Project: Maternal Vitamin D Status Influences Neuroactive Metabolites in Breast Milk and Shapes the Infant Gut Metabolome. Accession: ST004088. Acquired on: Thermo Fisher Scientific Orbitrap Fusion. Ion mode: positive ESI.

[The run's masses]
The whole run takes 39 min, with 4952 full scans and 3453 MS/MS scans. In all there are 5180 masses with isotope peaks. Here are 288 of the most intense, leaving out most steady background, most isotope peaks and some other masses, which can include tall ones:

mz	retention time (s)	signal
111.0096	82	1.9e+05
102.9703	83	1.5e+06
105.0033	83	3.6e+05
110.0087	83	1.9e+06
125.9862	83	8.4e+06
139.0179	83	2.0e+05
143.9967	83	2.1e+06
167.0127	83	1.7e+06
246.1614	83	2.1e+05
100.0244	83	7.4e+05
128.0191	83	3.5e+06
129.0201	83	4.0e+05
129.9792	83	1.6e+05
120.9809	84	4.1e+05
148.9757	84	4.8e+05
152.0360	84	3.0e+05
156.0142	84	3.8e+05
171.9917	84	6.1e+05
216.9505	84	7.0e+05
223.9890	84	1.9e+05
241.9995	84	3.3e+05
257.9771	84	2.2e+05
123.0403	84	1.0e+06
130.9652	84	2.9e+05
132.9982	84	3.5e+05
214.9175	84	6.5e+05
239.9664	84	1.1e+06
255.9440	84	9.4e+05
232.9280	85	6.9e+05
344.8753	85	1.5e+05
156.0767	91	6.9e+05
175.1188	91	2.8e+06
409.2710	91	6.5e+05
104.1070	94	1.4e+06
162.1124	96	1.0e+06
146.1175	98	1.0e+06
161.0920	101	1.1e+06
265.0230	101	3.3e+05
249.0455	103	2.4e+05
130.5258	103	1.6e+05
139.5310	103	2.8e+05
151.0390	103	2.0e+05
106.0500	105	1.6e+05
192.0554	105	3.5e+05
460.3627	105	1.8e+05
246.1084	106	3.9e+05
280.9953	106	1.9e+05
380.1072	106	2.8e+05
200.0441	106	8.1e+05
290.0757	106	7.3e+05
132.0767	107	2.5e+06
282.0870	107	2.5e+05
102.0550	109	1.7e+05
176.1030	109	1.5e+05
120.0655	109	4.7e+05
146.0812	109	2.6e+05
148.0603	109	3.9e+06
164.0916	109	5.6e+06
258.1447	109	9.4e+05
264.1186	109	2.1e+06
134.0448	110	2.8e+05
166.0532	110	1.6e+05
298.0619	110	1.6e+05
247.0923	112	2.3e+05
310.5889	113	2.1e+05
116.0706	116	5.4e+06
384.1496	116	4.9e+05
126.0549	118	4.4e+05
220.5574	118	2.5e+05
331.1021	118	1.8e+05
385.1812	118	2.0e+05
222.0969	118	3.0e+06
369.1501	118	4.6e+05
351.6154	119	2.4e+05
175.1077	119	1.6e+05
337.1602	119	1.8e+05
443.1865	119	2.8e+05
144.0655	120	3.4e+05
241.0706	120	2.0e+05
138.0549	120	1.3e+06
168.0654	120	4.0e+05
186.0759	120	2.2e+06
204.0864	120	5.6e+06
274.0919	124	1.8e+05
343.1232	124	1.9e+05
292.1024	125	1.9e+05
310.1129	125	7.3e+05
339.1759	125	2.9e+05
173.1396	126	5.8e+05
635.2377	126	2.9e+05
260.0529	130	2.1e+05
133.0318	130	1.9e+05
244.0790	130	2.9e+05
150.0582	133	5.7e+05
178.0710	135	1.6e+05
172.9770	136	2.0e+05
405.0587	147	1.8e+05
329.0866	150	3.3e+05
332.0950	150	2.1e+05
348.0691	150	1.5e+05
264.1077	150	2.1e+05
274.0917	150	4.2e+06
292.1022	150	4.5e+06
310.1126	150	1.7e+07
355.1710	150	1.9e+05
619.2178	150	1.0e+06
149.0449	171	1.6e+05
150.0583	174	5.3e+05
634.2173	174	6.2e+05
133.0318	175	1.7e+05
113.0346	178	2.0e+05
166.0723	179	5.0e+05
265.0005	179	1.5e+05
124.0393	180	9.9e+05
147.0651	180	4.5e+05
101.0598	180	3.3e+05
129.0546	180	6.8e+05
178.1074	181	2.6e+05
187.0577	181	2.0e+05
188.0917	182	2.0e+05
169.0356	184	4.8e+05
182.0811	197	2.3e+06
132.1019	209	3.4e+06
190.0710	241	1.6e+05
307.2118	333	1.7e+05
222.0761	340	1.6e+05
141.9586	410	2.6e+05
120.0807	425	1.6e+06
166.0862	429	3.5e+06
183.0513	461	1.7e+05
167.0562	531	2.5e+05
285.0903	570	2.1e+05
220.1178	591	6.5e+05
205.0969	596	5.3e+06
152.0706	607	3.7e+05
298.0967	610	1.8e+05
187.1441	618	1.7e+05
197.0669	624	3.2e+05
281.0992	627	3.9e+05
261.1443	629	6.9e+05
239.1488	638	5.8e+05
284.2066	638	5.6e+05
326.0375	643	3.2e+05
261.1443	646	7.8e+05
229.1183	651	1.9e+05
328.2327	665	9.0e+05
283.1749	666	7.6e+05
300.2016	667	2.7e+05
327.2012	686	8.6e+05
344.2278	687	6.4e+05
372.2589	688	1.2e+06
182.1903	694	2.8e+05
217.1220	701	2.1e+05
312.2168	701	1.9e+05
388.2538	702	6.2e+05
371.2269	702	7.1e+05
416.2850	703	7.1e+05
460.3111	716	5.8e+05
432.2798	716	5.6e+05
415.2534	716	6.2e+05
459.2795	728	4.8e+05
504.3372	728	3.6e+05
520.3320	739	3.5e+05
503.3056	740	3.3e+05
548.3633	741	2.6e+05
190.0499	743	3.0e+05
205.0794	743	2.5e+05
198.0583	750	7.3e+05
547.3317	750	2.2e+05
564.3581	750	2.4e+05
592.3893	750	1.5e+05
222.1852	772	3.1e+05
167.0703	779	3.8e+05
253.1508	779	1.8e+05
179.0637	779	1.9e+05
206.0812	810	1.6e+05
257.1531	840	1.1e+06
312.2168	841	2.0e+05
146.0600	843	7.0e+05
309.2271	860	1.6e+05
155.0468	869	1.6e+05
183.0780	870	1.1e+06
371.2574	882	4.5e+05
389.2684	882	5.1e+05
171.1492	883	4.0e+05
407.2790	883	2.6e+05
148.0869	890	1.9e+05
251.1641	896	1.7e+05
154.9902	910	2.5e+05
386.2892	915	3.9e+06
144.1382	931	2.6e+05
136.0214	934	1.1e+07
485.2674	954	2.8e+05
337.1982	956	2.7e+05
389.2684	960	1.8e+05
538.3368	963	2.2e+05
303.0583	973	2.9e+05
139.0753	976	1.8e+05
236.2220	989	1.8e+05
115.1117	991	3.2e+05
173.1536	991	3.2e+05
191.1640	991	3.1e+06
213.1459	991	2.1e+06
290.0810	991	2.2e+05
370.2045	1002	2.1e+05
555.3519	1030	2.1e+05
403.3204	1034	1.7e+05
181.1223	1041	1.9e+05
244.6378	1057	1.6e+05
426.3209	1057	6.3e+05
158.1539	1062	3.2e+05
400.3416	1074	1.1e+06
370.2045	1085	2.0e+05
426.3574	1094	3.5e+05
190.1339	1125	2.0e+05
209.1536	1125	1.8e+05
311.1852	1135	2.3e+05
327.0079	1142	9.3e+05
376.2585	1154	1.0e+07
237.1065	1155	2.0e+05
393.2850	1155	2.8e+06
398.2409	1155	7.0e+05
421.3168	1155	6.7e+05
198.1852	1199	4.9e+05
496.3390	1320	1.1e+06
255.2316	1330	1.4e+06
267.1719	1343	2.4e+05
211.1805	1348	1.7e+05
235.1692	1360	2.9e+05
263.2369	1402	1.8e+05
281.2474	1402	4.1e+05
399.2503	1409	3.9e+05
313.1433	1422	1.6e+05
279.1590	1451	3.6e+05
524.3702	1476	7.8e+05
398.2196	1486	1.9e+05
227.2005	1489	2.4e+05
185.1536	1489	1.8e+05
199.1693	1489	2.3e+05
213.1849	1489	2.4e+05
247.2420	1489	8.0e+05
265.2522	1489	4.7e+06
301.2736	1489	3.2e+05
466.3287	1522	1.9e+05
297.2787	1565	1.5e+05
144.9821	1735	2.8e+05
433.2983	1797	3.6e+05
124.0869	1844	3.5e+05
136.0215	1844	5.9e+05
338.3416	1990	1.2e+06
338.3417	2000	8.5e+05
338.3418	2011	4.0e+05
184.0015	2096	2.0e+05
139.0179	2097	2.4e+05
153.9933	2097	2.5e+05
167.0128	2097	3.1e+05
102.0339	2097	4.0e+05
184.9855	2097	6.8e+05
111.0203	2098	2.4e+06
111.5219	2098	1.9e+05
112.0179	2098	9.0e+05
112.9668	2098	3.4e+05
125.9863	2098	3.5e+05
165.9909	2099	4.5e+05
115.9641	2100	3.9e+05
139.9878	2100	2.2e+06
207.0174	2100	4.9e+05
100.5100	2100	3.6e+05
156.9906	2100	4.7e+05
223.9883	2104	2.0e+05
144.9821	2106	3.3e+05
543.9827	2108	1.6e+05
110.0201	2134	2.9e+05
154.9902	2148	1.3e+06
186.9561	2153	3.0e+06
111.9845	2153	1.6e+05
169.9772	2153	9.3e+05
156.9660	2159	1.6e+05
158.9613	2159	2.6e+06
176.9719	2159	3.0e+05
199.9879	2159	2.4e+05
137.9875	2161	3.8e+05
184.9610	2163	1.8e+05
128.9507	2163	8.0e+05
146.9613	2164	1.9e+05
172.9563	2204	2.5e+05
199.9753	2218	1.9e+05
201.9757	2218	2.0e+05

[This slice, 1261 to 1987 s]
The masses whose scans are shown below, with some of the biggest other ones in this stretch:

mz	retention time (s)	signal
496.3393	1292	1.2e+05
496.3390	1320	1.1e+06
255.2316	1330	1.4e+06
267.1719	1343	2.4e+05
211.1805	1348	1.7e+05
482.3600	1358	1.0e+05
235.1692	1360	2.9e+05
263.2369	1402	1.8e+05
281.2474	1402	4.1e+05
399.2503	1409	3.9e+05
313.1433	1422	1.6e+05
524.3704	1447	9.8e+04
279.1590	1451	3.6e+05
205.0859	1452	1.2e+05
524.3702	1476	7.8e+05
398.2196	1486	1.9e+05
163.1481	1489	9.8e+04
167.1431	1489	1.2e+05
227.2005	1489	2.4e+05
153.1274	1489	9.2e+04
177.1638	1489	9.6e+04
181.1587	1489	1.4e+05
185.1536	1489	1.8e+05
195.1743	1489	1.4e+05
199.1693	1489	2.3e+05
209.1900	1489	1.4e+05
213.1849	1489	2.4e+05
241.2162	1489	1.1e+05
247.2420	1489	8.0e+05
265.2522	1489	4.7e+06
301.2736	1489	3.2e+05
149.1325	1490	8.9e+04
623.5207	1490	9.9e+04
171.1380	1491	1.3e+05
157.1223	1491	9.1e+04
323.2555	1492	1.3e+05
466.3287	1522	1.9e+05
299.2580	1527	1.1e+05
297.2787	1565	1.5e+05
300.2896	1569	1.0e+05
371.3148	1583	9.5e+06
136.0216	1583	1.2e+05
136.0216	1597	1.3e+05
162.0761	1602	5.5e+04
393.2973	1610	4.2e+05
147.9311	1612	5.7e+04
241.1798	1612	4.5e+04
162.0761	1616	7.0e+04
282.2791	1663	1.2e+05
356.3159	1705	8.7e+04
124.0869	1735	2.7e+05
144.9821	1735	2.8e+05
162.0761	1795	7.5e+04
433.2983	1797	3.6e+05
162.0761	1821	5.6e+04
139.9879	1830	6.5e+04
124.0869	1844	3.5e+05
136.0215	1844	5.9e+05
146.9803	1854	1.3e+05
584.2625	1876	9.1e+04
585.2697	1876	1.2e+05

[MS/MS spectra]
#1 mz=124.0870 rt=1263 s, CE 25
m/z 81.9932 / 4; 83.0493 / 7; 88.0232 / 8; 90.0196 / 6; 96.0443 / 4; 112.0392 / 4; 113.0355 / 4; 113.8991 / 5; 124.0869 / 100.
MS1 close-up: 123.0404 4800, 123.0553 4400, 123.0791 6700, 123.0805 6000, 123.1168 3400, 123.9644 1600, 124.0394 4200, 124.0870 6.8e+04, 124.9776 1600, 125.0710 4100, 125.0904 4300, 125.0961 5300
Tentative composition C6H10N3+. A better scan would help confirm this.

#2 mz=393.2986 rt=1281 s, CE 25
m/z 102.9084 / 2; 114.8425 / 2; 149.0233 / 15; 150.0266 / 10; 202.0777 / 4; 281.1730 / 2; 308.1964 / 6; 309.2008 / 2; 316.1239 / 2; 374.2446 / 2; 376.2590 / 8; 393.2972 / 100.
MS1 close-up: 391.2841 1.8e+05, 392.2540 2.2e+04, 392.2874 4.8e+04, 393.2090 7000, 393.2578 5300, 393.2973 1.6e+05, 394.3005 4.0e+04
Ion formula C22H42NaO4+; adduct and structure open.

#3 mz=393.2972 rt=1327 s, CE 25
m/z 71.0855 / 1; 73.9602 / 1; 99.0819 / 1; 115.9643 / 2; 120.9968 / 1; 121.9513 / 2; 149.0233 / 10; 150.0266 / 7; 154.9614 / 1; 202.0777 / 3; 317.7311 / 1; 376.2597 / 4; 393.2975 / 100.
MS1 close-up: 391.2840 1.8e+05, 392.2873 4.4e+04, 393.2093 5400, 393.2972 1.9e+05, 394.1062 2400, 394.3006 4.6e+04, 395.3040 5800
Ion formula C22H42NaO4+; adduct and structure open. This ion alone may not settle the call.

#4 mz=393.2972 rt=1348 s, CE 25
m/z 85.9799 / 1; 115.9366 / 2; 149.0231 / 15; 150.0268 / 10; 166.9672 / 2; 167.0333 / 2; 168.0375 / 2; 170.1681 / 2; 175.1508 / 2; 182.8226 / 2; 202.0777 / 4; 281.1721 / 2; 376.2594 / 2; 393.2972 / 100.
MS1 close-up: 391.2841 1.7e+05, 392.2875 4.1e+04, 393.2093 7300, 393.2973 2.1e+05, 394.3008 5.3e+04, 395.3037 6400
Ion formula C22H42NaO4+; adduct and structure open. A better scan would help confirm this.

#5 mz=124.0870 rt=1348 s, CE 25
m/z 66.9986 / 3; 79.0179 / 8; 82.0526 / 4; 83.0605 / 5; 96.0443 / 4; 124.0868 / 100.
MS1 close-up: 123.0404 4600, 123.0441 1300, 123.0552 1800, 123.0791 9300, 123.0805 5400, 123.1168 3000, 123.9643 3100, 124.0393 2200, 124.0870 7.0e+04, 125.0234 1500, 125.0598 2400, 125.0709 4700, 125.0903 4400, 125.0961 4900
Tentative composition C6H10N3+.

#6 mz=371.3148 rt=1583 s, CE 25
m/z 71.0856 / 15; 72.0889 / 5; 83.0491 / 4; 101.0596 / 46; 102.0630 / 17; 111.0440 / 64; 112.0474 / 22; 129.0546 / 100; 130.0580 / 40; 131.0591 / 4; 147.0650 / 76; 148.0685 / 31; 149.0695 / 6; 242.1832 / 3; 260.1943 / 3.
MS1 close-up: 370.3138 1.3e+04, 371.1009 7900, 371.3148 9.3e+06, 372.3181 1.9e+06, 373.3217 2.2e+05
C22H42O4, [M+H]+: Di(2-ethylhexyl) adipate or an isomer (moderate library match). CCCCC(CC)COC(=O)CCCCC(=O)OCC(CC)CCCC.
Peaks:
- m/z 71.0856 C5H11+
- m/z 83.0491 C5H7O+
- m/z 101.0596 C5H9O2+
- m/z 111.0440 C6H7O2+
- m/z 129.0546 C6H9O3+
- m/z 147.0650 C6H11O4+

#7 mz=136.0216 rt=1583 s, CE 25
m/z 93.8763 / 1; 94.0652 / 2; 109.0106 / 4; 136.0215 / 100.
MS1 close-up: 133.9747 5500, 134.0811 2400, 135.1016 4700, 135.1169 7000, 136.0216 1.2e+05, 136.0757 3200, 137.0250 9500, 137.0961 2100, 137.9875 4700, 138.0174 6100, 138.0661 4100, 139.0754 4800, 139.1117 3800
Ion formula C7H6NS+; adduct and structure open.
Peaks:
- m/z 109.0106 C6H5S+
- m/z 136.0215 precursor

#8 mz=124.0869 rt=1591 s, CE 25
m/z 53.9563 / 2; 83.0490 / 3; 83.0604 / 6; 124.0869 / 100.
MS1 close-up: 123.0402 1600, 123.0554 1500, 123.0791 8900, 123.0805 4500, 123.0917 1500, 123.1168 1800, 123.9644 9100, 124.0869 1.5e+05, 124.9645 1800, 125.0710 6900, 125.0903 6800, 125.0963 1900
Ion formula C6H10N3+; adduct and structure open.
Peaks:
- m/z 83.0604 C4H7N2+
- m/z 124.0869 precursor

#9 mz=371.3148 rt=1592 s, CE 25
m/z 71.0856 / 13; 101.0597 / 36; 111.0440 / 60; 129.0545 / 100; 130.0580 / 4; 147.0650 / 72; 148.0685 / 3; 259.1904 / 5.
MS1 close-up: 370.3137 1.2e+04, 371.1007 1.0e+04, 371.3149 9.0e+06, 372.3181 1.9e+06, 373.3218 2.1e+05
Level 2: Di(2-ethylhexyl) adipate | C22H42O4 | [M+H]+ | CCCCC(CC)COC(=O)CCCCC(=O)OCC(CC)CCCC.
Peaks:
- m/z 71.0856 C5H11+
- m/z 101.0597 C5H9O2+
- m/z 111.0440 C6H7O2+
- m/z 129.0545 C6H9O3+
- m/z 147.0650 C6H11O4+
- m/z 259.1904 C14H27O4+ (*OC(=O)CCCCC(=O)OCC(CC)CCCC)

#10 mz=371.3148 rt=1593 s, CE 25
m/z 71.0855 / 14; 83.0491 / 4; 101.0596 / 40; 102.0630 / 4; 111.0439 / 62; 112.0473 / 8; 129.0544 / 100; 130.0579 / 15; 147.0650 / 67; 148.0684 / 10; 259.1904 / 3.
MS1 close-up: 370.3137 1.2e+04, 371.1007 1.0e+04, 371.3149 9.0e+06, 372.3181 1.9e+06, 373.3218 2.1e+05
Level 2: Di(2-ethylhexyl) adipate | C22H42O4 | [M+H]+ | C(=O)(CCCCC(=O)OCC(CC)CCCC)OCC(CC)CCCC.
Peaks:
- m/z 71.0855 C5H11+
- m/z 83.0491 C5H7O+
- m/z 101.0596 C5H9O2+
- m/z 111.0439 C6H7O2+
- m/z 129.0544 C6H9O3+
- m/z 147.0650 C6H11O4+
- m/z 259.1904 C14H27O4+ (*OC(=O)CCCCC(=O)OCC(CC)CCCC)

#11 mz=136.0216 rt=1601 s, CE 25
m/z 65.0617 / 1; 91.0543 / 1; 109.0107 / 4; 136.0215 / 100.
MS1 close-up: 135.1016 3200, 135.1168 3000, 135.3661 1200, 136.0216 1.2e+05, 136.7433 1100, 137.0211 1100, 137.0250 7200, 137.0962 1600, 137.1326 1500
Ion formula C7H6NS+; adduct and structure open.
Peaks:
- m/z 109.0107 C6H5S+
- m/z 136.0215 precursor

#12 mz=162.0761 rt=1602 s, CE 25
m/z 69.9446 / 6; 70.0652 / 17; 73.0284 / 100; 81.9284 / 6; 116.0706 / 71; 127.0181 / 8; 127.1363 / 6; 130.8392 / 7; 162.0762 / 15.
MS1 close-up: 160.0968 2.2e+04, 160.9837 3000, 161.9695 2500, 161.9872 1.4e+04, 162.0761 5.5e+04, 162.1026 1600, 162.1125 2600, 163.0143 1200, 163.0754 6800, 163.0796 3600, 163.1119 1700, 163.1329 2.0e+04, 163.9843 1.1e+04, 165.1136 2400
Ion formula C6H12NO4+; adduct and structure open.
Peaks:
- m/z 70.0652 C4H8N+
- m/z 73.0284 C3H5O2+
- m/z 116.0706 C5H10NO2+
- m/z 162.0762 precursor

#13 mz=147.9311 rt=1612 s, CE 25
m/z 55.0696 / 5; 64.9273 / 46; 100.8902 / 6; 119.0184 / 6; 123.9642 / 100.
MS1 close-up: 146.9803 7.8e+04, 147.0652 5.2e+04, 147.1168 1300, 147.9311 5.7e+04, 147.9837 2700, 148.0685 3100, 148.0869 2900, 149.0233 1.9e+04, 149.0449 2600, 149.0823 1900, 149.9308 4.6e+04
Reads as inorganic or metal-containing ion.

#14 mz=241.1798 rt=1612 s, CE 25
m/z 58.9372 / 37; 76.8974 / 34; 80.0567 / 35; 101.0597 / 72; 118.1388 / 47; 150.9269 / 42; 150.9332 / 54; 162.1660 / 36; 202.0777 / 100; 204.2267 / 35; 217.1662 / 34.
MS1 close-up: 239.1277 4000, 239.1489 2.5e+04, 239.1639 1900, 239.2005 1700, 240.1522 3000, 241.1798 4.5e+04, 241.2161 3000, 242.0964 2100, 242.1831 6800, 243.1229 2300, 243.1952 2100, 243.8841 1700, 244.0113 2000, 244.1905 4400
Ion formula C14H25O3+; adduct and structure open. This ion alone may not settle the call. Some main peaks are unassigned, so the spectrum may be mixed.

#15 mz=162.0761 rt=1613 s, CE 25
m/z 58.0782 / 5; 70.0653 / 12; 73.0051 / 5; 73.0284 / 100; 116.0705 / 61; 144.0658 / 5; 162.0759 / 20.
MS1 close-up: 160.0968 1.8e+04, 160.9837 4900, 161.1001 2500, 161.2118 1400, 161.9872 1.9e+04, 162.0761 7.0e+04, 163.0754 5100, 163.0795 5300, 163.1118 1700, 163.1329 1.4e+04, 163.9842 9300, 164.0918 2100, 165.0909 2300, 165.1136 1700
Ion formula C6H12NO4+; adduct and structure open.
Peaks:
- m/z 70.0653 C4H8N+
- m/z 73.0284 C3H5O2+
- m/z 116.0705 C5H10NO2+
- m/z 144.0658 C6H10NO3+
- m/z 162.0759 precursor

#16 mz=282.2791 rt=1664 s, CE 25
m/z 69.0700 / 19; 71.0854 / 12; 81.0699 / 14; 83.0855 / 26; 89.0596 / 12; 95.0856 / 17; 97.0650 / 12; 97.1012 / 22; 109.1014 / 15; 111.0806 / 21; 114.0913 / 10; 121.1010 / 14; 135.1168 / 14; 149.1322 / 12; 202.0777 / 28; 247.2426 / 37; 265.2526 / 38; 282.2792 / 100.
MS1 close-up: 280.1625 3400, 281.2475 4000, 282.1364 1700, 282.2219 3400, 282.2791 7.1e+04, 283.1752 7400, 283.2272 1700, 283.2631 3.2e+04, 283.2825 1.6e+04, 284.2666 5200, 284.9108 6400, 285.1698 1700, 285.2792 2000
A weak lead: FA 18:1 amide, C18H35NO, [M+H]+.
Peaks:
- m/z 69.0700 C5H9+
- m/z 71.0854 C5H11+
- m/z 81.0699 C6H9+
- m/z 83.0855 C6H11+
- m/z 95.0856 C7H11+
- m/z 97.0650 C6H9O+
- m/z 97.1012 C7H13+
- m/z 109.1014 C8H13+
- m/z 111.0806 C7H11O+
- m/z 114.0913 C6H12NO+
- m/z 121.1010 C9H13+
- m/z 135.1168 C10H15+
- m/z 149.1322 C11H17+
- m/z 247.2426 C18H31+
- m/z 265.2526 C18H33O+
- m/z 282.2792 precursor

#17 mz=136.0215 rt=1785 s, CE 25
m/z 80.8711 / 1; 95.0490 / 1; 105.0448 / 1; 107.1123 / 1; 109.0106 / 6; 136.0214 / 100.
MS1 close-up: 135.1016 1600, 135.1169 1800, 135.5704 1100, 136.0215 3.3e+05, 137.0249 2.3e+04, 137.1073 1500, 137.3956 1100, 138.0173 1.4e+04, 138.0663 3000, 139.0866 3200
Ion formula C7H6NS+; adduct and structure open.
Peaks:
- m/z 109.0106 C6H5S+
- m/z 136.0214 precursor

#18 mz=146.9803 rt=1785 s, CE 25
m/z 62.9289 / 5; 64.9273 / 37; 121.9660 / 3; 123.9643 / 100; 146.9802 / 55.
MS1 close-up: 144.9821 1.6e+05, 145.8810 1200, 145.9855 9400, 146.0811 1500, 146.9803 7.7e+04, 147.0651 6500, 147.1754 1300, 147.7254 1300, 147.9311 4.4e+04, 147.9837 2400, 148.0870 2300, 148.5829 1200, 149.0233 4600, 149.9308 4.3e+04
Reads as inorganic or metal-containing ion.

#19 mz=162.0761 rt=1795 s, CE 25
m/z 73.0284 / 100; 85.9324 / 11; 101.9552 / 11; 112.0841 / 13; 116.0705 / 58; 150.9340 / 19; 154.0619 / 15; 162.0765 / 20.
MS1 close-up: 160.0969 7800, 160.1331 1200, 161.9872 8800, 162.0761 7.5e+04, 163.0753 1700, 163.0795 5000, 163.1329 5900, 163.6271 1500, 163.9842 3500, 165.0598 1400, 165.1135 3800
Ion formula C6H12NO4+; adduct and structure open. A better scan would help confirm this.
Peaks:
- m/z 73.0284 C3H5O2+
- m/z 116.0705 C5H10NO2+
- m/z 162.0765 precursor

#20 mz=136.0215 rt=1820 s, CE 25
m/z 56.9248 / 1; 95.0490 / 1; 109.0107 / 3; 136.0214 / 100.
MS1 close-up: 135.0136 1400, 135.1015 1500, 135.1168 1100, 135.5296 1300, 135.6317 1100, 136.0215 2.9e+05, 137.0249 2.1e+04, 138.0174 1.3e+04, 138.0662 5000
Ion formula C7H6NS+; adduct and structure open.
Peaks:
- m/z 109.0107 C6H5S+
- m/z 136.0214 precursor

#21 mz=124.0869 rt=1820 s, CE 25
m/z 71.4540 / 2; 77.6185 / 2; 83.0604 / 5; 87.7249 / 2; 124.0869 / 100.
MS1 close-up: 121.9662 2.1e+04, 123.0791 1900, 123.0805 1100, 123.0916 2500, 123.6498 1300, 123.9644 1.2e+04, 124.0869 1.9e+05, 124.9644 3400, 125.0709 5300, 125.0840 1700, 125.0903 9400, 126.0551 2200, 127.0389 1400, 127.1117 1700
Ion formula C6H10N3+; adduct and structure open. A better scan would help confirm this.

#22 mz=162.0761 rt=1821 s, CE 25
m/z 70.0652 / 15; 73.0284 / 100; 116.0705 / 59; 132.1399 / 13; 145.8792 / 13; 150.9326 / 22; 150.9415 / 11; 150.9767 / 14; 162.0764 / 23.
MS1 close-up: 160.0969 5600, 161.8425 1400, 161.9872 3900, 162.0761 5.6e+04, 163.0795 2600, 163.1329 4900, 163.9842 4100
Ion formula C6H12NO4+; adduct and structure open.
Peaks:
- m/z 70.0652 C4H8N+
- m/z 73.0284 C3H5O2+
- m/z 116.0705 C5H10NO2+
- m/z 162.0764 precursor

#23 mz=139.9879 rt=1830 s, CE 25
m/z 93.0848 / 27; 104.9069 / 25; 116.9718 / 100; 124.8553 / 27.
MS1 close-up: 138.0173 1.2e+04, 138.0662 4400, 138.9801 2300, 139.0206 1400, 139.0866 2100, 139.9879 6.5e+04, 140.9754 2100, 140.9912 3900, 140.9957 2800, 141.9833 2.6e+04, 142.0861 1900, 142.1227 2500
Reads as inorganic or metal-containing ion.

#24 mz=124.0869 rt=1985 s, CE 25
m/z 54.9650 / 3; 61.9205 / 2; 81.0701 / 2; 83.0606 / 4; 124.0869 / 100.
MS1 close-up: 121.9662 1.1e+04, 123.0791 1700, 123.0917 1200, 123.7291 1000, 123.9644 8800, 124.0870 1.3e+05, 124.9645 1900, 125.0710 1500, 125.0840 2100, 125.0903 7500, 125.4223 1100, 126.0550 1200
Ion formula C6H10N3+; adduct and structure open.

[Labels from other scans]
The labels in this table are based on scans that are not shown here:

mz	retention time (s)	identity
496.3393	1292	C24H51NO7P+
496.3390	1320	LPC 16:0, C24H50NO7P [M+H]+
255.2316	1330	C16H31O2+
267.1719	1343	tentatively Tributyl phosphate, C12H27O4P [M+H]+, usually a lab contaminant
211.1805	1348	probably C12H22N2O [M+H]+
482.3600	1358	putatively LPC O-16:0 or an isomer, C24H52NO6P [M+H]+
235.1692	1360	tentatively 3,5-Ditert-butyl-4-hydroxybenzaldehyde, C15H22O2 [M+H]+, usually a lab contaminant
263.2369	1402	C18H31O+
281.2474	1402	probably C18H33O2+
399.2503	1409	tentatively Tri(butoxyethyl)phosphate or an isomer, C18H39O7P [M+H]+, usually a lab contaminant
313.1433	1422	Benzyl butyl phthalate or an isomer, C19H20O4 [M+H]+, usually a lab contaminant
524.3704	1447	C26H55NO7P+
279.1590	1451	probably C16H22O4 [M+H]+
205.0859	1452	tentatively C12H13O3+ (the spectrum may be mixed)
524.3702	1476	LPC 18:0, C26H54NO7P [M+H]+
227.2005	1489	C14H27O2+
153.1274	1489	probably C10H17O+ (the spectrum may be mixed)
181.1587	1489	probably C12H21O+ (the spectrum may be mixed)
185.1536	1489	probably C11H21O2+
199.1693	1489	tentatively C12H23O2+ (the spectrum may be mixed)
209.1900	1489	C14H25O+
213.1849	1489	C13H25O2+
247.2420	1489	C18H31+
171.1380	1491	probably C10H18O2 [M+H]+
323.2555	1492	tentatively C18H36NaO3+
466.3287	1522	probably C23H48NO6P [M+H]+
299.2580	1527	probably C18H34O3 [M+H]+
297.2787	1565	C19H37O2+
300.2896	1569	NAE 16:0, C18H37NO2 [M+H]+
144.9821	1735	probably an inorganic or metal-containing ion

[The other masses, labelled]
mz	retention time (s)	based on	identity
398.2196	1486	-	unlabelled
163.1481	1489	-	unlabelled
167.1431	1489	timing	probably [M+H-H2O]+ of the molecule that gives 185.1536 (C11H20O2)
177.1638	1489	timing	probably [M+H-2H2O]+ of the molecule that gives 213.1849 (C13H24O2)
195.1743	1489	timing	probably [M+H-H2O]+ of the molecule that gives 213.1849 (C13H24O2)
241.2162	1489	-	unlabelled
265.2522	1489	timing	probably [M+H-2H2O]+ of the molecule that gives 323.2555 (tentatively C18H36O3)
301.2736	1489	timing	probably [M+H]+ of the molecule that gives 323.2555 (tentatively C18H36O3)
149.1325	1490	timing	probably [M+H-2H2O]+ of the molecule that gives 185.1536 (C11H20O2)
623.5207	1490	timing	probably [2M+Na]+ of the molecule that gives 323.2555 (tentatively C18H36O3)
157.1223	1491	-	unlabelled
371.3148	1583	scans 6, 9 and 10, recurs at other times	putatively Di(2-ethylhexyl) adipate, C22H42O4 [M+H]+, usually a lab contaminant (perhaps background, or a peak's tail)
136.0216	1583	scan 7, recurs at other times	C7H6NS+ (perhaps background, or a peak's tail)
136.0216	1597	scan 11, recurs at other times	C7H6NS+ (perhaps background, or a peak's tail)
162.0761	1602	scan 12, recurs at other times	C6H12NO4+ (perhaps background, or a peak's tail)
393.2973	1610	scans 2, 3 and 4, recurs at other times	probably C22H42NaO4+ (perhaps background, or a peak's tail)
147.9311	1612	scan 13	probably an inorganic or metal-containing ion
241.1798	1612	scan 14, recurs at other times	probably C14H25O3+ (the spectrum may be mixed) (perhaps background, or a peak's tail)
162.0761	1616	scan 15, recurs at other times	C6H12NO4+ (perhaps background, or a peak's tail)
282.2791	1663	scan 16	tentatively FA 18:1 amide, C18H35NO [M+H]+, usually a lab contaminant
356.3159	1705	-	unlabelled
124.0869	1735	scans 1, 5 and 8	tentatively C6H10N3+
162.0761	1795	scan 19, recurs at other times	probably C6H12NO4+ (perhaps background, or a peak's tail)
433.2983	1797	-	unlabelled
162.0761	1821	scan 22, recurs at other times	C6H12NO4+ (perhaps background, or a peak's tail)
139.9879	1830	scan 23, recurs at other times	probably an inorganic or metal-containing ion (perhaps background, or a peak's tail)
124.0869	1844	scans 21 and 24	probably C6H10N3+
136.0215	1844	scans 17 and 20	C7H6NS+
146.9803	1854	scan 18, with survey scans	probably an isotope peak of 144.9821
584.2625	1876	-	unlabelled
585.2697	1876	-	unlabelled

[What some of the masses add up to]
- At 1489 s, 3 masses probably come from one molecule, C13H24O2: 213.1849 [M+H]+, 195.1743 [M+H-H2O]+ and 177.1638 [M+H-2H2O]+.
- At 1489 s, 3 masses probably come from one molecule, C11H20O2: 185.1536 [M+H]+, 167.1431 [M+H-H2O]+ and 149.1325 [M+H-2H2O]+.
- At 1492 s, 4 masses probably come from one molecule, C18H36O3: 323.2555 [M+Na]+, 301.2736 [M+H]+, 265.2522 [M+H-2H2O]+ and 623.5207 [2M+Na]+.